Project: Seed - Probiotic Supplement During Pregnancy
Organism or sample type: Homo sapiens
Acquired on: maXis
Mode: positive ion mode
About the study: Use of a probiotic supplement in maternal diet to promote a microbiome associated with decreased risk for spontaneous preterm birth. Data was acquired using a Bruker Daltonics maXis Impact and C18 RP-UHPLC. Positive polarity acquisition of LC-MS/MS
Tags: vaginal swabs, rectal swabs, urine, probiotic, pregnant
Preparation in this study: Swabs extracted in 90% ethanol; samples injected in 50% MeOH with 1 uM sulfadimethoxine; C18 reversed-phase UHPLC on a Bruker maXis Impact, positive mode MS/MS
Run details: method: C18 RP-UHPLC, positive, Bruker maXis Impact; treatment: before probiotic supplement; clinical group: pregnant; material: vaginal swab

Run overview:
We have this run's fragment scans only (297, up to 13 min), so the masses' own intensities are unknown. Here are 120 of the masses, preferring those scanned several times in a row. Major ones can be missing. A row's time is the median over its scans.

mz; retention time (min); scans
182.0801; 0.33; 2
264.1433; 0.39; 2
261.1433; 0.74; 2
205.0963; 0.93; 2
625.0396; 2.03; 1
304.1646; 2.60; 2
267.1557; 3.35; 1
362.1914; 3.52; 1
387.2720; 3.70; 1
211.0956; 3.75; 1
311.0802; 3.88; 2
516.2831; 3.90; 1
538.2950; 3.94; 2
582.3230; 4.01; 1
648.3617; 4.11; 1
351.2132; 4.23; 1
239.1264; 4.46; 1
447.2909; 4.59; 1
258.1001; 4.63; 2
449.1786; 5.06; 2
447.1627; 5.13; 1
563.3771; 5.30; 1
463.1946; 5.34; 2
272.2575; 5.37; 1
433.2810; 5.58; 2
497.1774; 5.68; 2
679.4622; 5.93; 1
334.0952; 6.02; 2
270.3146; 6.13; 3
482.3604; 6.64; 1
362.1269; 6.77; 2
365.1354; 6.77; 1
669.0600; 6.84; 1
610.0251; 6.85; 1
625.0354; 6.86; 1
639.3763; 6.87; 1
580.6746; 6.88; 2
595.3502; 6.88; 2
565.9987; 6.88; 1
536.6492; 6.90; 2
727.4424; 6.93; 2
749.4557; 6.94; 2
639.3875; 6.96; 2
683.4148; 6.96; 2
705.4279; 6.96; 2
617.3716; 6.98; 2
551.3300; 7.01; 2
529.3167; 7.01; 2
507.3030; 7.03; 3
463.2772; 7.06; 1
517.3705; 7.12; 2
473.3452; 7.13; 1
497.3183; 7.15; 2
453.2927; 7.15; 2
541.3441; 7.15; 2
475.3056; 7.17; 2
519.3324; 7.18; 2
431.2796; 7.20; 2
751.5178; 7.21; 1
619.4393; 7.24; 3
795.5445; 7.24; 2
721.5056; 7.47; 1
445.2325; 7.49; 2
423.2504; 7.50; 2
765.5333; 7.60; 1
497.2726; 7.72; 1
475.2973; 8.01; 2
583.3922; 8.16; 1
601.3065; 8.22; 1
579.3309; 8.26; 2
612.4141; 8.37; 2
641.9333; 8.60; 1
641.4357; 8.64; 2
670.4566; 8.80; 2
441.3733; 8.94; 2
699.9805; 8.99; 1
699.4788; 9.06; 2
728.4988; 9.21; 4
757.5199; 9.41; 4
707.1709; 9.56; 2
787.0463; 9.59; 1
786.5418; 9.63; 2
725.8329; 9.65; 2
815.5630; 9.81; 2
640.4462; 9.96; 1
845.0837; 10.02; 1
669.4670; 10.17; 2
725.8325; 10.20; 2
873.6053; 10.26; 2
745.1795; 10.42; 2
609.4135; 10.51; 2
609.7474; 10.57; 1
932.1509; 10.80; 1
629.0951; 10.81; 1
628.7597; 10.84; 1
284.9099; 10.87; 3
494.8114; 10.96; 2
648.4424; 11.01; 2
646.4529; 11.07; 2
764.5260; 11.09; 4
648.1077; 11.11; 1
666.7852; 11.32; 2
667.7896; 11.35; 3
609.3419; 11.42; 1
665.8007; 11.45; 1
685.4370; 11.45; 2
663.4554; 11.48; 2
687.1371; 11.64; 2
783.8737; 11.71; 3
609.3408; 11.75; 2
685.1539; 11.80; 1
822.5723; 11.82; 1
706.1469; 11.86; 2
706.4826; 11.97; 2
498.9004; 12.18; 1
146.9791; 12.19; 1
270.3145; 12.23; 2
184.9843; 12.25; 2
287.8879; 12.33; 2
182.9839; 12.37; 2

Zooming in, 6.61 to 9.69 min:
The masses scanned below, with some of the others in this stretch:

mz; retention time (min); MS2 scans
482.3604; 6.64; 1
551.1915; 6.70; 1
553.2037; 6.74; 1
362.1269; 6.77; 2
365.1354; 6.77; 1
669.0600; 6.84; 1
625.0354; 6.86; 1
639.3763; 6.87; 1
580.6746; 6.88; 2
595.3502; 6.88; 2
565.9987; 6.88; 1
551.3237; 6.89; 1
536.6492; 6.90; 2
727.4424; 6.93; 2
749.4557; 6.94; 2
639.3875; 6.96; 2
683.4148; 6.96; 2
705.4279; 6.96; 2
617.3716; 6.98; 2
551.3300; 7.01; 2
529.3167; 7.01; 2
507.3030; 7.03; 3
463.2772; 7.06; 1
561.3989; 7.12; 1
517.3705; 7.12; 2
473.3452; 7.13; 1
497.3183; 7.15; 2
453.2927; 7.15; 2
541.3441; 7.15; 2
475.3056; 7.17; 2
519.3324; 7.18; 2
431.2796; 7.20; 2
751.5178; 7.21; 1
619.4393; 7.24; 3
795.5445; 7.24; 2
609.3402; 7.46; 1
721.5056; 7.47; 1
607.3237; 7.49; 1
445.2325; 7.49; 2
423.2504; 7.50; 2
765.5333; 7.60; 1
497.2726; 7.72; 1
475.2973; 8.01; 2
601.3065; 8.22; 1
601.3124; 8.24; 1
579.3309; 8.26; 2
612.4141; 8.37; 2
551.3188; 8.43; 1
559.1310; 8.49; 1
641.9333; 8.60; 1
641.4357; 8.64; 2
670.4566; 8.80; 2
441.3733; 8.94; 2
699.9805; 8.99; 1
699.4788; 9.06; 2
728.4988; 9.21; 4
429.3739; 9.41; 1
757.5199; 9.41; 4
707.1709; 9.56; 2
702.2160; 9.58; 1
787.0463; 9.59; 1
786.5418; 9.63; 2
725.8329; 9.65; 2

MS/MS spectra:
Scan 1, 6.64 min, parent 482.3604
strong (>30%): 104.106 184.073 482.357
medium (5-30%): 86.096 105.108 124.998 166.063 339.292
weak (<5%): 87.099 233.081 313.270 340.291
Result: Likely the lipid LPC O-16:0 (C24H52NO6P, [M+H]+).
Annotated peaks: 482.357 C24H53NO6P+ precursor | 124.998 C2H6O4P+ | 104.106 C5H14NO+ | 86.096 C5H12N+

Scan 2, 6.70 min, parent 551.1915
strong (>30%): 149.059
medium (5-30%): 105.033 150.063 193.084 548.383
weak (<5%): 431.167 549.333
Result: Ion C30H31O10+, likely [M+H]+ of C30H30O10; structure open. A better scan would help confirm this.
Annotated peaks: 193.084 C11H13O3+ | 149.059 C9H9O2+ | 105.033 C7H5O+
Chance of each structure for C30H30O10 [M+H]+: O=C(OCCOCCOC(=O)c1ccccc1C(=O)OCCOCCOC(=O)c1ccccc1)c1ccccc1 (in silico) (19%) | other (81%)

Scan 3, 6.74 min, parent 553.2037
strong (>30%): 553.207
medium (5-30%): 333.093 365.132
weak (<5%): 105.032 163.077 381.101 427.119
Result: Ion formula probably C28H34NaO10+. A better scan would help confirm this.
Chance of each structure for C28H34O10 [M+Na]+: bis[2-(2-benzoyloxyethoxy)ethyl] hexanedioate, O=C(CCCCC(=O)OCCOCCOC(=O)c1ccccc1)OCCOCCOC(=O)c1ccccc1 (34%) | other (66%)

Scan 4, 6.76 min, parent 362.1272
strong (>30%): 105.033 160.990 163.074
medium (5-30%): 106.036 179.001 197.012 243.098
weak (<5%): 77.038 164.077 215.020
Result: Formula candidates: C17H21N3O4P+ 0.09. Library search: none.

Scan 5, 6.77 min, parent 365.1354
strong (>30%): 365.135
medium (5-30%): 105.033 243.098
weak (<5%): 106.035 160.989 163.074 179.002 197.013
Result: [M+Na]+ of C20H22O5; best candidate, uncertain: Di(propylene glycol) dibenzoate, CC(COCC(C)OC(=O)c1ccccc1)OC(=O)c1ccccc1.
Annotated peaks: 365.135 C20H22NaO5+ precursor | 163.074 C10H11O2+ | 105.033 C7H5O+
Chance of each structure for C20H22O5 [M+Na]+: Di(propylene glycol) dibenzoate, CC(COCC(C)OC(=O)c1ccccc1)OC(=O)c1ccccc1 (54%) | 2-(2-benzoyloxypropoxy)propyl benzoate, CC(COC(=O)c1ccccc1)OCC(C)OC(=O)c1ccccc1 (16%) | 2-(1-benzoyloxypropan-2-yloxy)propyl benzoate, CC(COC(=O)c1ccccc1)OC(C)COC(=O)c1ccccc1 (7%) | other (23%)

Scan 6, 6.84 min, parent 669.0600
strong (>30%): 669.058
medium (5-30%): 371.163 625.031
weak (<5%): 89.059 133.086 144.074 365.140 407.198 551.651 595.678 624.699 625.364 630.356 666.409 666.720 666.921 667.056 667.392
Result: Low-mass fragments fit 144.074 C5H10N3O2+, 89.059 C4H9O2+. No formula scored well. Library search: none.

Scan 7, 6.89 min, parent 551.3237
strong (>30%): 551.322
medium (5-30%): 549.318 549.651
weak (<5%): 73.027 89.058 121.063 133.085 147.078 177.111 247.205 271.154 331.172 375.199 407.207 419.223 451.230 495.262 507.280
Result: Low-mass fragments fit 89.058 C4H9O2+, 73.027 C3H5O2+. No formula scored well. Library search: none.

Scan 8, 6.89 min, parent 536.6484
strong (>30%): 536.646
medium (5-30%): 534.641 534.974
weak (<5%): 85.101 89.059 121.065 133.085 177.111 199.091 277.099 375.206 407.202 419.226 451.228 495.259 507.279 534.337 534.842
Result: Low-mass fragments fit 89.059 C4H9O2+, 85.101 C6H13+. No formula scored well. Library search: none.

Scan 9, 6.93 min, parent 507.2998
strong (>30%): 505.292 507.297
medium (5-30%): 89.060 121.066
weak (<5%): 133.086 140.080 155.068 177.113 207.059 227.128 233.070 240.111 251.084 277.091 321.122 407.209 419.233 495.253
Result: Low-mass fragments fit 89.060 C4H9O2+. No formula scored well. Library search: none.

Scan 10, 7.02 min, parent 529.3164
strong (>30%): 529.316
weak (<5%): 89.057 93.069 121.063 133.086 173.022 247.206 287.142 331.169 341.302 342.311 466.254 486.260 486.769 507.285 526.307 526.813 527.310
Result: Low-mass fragments fit 89.057 C4H9O2+. No formula scored well. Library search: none.

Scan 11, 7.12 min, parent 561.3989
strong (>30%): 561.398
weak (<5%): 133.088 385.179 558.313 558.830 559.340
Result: Ion formula probably C28H58NaO9+. A better scan would help confirm this.

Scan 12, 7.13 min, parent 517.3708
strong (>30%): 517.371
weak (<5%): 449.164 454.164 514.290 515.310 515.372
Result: Ion formula probably C26H54NaO8+. A better scan would help confirm this.

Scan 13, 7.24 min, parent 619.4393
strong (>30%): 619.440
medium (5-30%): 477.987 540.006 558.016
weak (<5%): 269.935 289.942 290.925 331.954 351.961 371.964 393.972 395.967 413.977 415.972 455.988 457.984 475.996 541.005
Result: Ion formula probably C31H64NaO10+. Another ion of the same compound would help confirm this.

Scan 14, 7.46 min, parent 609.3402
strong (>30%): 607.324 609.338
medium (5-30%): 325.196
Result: Ion formula C34H50NaO8+; adduct and structure open. Another ion of the same compound would help confirm this.

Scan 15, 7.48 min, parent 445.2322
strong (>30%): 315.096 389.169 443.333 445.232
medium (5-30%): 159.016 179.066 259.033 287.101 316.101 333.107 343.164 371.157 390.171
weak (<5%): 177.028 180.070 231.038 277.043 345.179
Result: Ion formula probably C20H39NaO7P+.
Annotated peaks: 445.232 C20H39NaO7P+ precursor | 389.169 C16H31NaO7P+ (C4H8 lost) | 371.157 C16H29NaO6P+ (C4H10O lost) | 333.107 C12H23NaO7P+ | 315.096 C12H21NaO6P+ | 287.101 C11H21NaO5P+ | 277.043 C8H15NaO7P+ | 259.033 C8H13NaO6P+ | 179.066 C8H12NaO3+ | 159.016 C4H9NaO3P+

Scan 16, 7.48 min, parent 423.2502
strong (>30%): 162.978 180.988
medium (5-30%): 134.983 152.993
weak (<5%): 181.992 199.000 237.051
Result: [M+H]+ of C20H39O7P; best candidate, uncertain: dibutyl 2-dibutoxyphosphorylbutanedioate, CCCCOC(=O)CC(C(=O)OCCCC)P(=O)(OCCCC)OCCCC.
Annotated peaks: 237.051 C8H14O6P+ | 180.988 C4H6O6P+ | 162.978 C4H4O5P+ | 152.993 C3H6O5P+ | 134.983 C3H4O4P+
Chance of each structure for C20H39O7P [M+H]+: dibutyl 2-dibutoxyphosphorylbutanedioate, CCCCOC(=O)CC(C(=O)OCCCC)P(=O)(OCCCC)OCCCC (64%) | other (36%)

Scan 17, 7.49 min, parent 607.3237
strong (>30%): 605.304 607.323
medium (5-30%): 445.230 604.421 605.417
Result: Ion formula probably C34H48NaO8+.

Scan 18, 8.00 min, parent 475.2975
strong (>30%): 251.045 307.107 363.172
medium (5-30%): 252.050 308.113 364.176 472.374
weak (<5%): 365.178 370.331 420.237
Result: Ion C28H44O4P+, likely [M+H]+ of C28H43O4P; structure open.
Annotated peaks: 363.172 C20H28O4P+ | 307.107 C16H20O4P+

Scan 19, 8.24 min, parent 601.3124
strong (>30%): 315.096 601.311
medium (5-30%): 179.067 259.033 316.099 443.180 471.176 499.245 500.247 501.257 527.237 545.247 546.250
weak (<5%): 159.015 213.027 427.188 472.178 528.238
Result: Ion C28H51NaO10P+, likely [M+Na]+ of C28H51O10P; structure open. A better scan would help confirm this.
Annotated peaks: 601.311 C28H51NaO10P+ precursor | 545.247 C24H43NaO10P+ (C4H8 lost) | 527.237 C24H41NaO9P+ (C4H10O lost) | 471.176 C20H33NaO9P+ | 159.015 C4H9NaO3P+

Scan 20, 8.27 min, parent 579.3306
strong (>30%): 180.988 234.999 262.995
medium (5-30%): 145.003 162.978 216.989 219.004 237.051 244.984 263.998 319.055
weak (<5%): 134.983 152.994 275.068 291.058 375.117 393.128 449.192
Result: Appears at about the same time as scan 19, and together they fit one molecule, C28H51O10P, as [M+Na]+ there and [M+H]+ here. That would make the ion C28H52O10P+.
Annotated peaks: 393.128 C16H26O9P+ | 291.058 C11H16O7P+ | 244.984 C8H6O7P+ | 216.989 C7H6O6P+ | 180.988 C4H6O6P+ | 162.978 C4H4O5P+ | 145.003 C5H6O3P+ | 134.983 C3H4O4P+
Chance of each structure for C28H51O10P [M+H]+: CCCCOC(=O)CC(C(=O)OCCCC)P(=O)(OCCCC)C(CC(=O)OCCCC)C(=O)OCCCC (in silico) (13%) | other (87%)

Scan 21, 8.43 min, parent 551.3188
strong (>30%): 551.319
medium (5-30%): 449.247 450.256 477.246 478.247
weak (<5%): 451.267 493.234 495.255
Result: Losses from the precursor: C4H8 to 495.255. Formula candidates: C30H47O9+ 0.09. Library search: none.

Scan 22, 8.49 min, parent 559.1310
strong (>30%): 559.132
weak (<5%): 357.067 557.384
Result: Likely siloxane background ion. A better scan would help confirm this.

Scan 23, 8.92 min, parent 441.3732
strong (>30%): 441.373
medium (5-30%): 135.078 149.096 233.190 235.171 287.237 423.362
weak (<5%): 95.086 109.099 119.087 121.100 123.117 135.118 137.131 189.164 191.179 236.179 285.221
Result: [M+H]+ of C30H48O2; probably 11-oxo-alpha-amyrin, CC1CCC2(C)CCC3(C)C(=CC(=O)C4C5(C)CCC(O)C(C)(C)C5CCC43C)C2C1C or a near isomer.
Annotated peaks: 441.373 C30H49O2+ precursor | 423.362 C30H47O+ (H2O lost) | 287.237 C20H31O+ | 285.221 C20H29O+ | 233.190 C16H25O+ | 191.179 C14H23+ | 189.164 C14H21+ | 149.096 C10H13O+ | 137.131 C10H17+ | 135.078 C9H11O+ | 123.117 C9H15+ | 121.100 C9H13+ | 109.099 C8H13+ | 95.086 C7H11+
Chance of each structure for C30H48O2 [M+H]+: 11-oxo-alpha-amyrin, CC1CCC2(C)CCC3(C)C(=CC(=O)C4C5(C)CCC(O)C(C)(C)C5CCC43C)C2C1C (37%) | 11-oxo-beta-amyrin, CC1(C)CCC2(C)CCC3(C)C(=CC(=O)C4C5(C)CCC(O)C(C)(C)C5CCC43C)C2C1 (34%) | other (29%)

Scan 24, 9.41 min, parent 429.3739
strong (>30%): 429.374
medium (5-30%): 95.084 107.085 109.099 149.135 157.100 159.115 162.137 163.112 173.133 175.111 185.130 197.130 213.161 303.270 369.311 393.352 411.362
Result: Ion C29H49O2+, likely [M+H]+ of C29H48O2; structure open.
Annotated peaks: 429.374 C29H49O2+ precursor | 411.362 C29H47O+ (H2O lost) | 393.352 C29H45+ (2 H2O lost) | 369.311 C26H41O+ (C3H8O lost) | 213.161 C16H21+ | 197.130 C15H17+ | 185.130 C14H17+ | 175.111 C12H15O+ | 173.133 C13H17+ | 163.112 C11H15O+ | 159.115 C12H15+ | 157.100 C12H13+ | 109.099 C8H13+ | 107.085 C8H11+ | 95.084 C7H11+
Chance of each structure for C29H48O2 [M+H]+: CCC(CCC(C)C1CCC2C3C(=O)C=C4CC(O)CCC4(C)C3CCC12C)C(C)C (36%) | CCC(CCC(C)C1CCC2C3C(C=O)=C4CC(O)CCC4(C)C3CCC12C)C(C)C (11%) | Stigmastane-3,6-dione, CCC(CCC(C)C1CCC2C3CC(=O)C4CC(=O)CCC4(C)C3CCC12C)C(C)C (10%) | CC(C)CCCC(C)C1CCC2C3CC=C4C(C)(C)C(O)CCC4(C)C3C(=O)CC12C (5%) | CCC(CCC(C)C1CCC2C3C(=O)C(=O)C4CCCCC4(C)C3CCC12C)C(C)C (4%) | other (34%)

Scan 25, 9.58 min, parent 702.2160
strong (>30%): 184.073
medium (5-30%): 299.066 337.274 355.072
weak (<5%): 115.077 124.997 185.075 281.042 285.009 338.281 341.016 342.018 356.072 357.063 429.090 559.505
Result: Likely siloxane background ion.

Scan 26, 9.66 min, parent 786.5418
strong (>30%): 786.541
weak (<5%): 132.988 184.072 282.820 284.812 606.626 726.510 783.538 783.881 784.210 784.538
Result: Ion formula probably C44H78NNaO7P+. Another ion of the same compound would help confirm this.

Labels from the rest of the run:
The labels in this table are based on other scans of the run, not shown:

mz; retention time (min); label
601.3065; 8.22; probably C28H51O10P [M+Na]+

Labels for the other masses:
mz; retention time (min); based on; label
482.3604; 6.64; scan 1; likely LPC O-16:0, C24H52NO6P [M+H]+
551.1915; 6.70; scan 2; probably C30H30O10 [M+H]+
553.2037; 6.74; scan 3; tentatively C28H34NaO10+
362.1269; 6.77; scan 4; unknown
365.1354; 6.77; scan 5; tentatively Di(propylene glycol) dibenzoate, C20H22O5 [M+Na]+, usually a lab contaminant
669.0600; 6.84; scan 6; unknown
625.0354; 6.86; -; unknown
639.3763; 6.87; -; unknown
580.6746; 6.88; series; probably a PEG-type polymer or detergent, one of a series 44.026 Da apart in neutral mass
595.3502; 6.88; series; probably a PEG-type polymer or detergent, one of a series 44.026 Da apart in neutral mass
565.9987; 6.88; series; probably a PEG-type polymer or detergent, one of a series 44.026 Da apart in neutral mass
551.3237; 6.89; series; probably a PEG-type polymer or detergent, one of a series 44.026 Da apart in neutral mass
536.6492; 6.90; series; probably a PEG-type polymer or detergent, one of a series 44.026 Da apart in neutral mass
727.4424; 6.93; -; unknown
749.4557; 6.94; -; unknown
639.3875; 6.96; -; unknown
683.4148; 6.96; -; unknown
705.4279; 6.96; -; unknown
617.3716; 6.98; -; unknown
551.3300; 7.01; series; probably a PEG-type polymer or detergent, one of a series 44.026 Da apart in neutral mass
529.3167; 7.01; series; probably a PEG-type polymer or detergent, one of a series 44.026 Da apart in neutral mass
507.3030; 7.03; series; probably a PEG-type polymer or detergent, one of a series 44.026 Da apart in neutral mass
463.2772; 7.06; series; probably a PEG-type polymer or detergent, one of a series 44.026 Da apart in neutral mass
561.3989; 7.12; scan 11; tentatively C28H58NaO9+, in a PEG-type series, so probably a contaminant
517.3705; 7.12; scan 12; tentatively C26H54NaO8+, in a PEG-type series, so probably a contaminant
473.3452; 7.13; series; probably a PEG-type polymer or detergent, one of a series 44.026 Da apart in neutral mass
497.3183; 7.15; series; probably a PEG-type polymer or detergent, one of a series 44.026 Da apart in neutral mass
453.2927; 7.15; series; probably a PEG-type polymer or detergent, one of a series 44.026 Da apart in neutral mass
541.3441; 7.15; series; probably a PEG-type polymer or detergent, one of a series 44.026 Da apart in neutral mass
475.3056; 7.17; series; probably a PEG-type polymer or detergent, one of a series 44.026 Da apart in neutral mass
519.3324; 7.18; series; probably a PEG-type polymer or detergent, one of a series 44.026 Da apart in neutral mass
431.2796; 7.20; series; probably a PEG-type polymer or detergent, one of a series 44.026 Da apart in neutral mass
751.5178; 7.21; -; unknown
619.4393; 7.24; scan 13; tentatively C31H64NaO10+
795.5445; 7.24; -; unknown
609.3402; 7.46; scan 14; probably C34H50NaO8+
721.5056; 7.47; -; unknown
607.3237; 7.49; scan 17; tentatively C34H48NaO8+
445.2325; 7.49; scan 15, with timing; probably [M+Na]+ of the molecule that gives 423.2504 (tentatively dibutyl 2-dibutoxyphosphorylbutanedioate), usually a lab contaminant
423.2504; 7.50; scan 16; tentatively dibutyl 2-dibutoxyphosphorylbutanedioate, C20H39O7P [M+H]+, usually a lab contaminant
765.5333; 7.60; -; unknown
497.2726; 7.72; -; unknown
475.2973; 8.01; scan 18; probably C28H43O4P [M+H]+
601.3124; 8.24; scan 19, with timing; probably [M+Na]+ of the molecule that gives 579.3309 (C28H51O10P)
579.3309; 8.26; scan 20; probably C28H51O10P [M+H]+
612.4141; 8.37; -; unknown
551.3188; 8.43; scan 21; unknown
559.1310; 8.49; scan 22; probably a siloxane background ion
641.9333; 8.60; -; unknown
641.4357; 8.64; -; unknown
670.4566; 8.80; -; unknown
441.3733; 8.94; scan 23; likely 11-oxo-alpha-amyrin or an isomer, C30H48O2 [M+H]+
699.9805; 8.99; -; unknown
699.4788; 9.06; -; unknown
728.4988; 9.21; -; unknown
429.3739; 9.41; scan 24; probably C29H48O2 [M+H]+
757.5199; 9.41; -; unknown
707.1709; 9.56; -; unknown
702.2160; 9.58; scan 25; probably a siloxane background ion
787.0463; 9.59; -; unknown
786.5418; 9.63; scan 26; tentatively C44H78NNaO7P+
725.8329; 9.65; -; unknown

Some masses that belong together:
- At 7.50 min, 2 masses probably come from one molecule, tentatively dibutyl 2-dibutoxyphosphorylbutanedioate (C20H39O7P), usually a lab contaminant: 423.2504 [M+H]+ and 445.2325 [M+Na]+.
- At 8.26 min, 2 masses probably come from one molecule, C28H51O10P: 579.3309 [M+H]+ and 601.3124 [M+Na]+.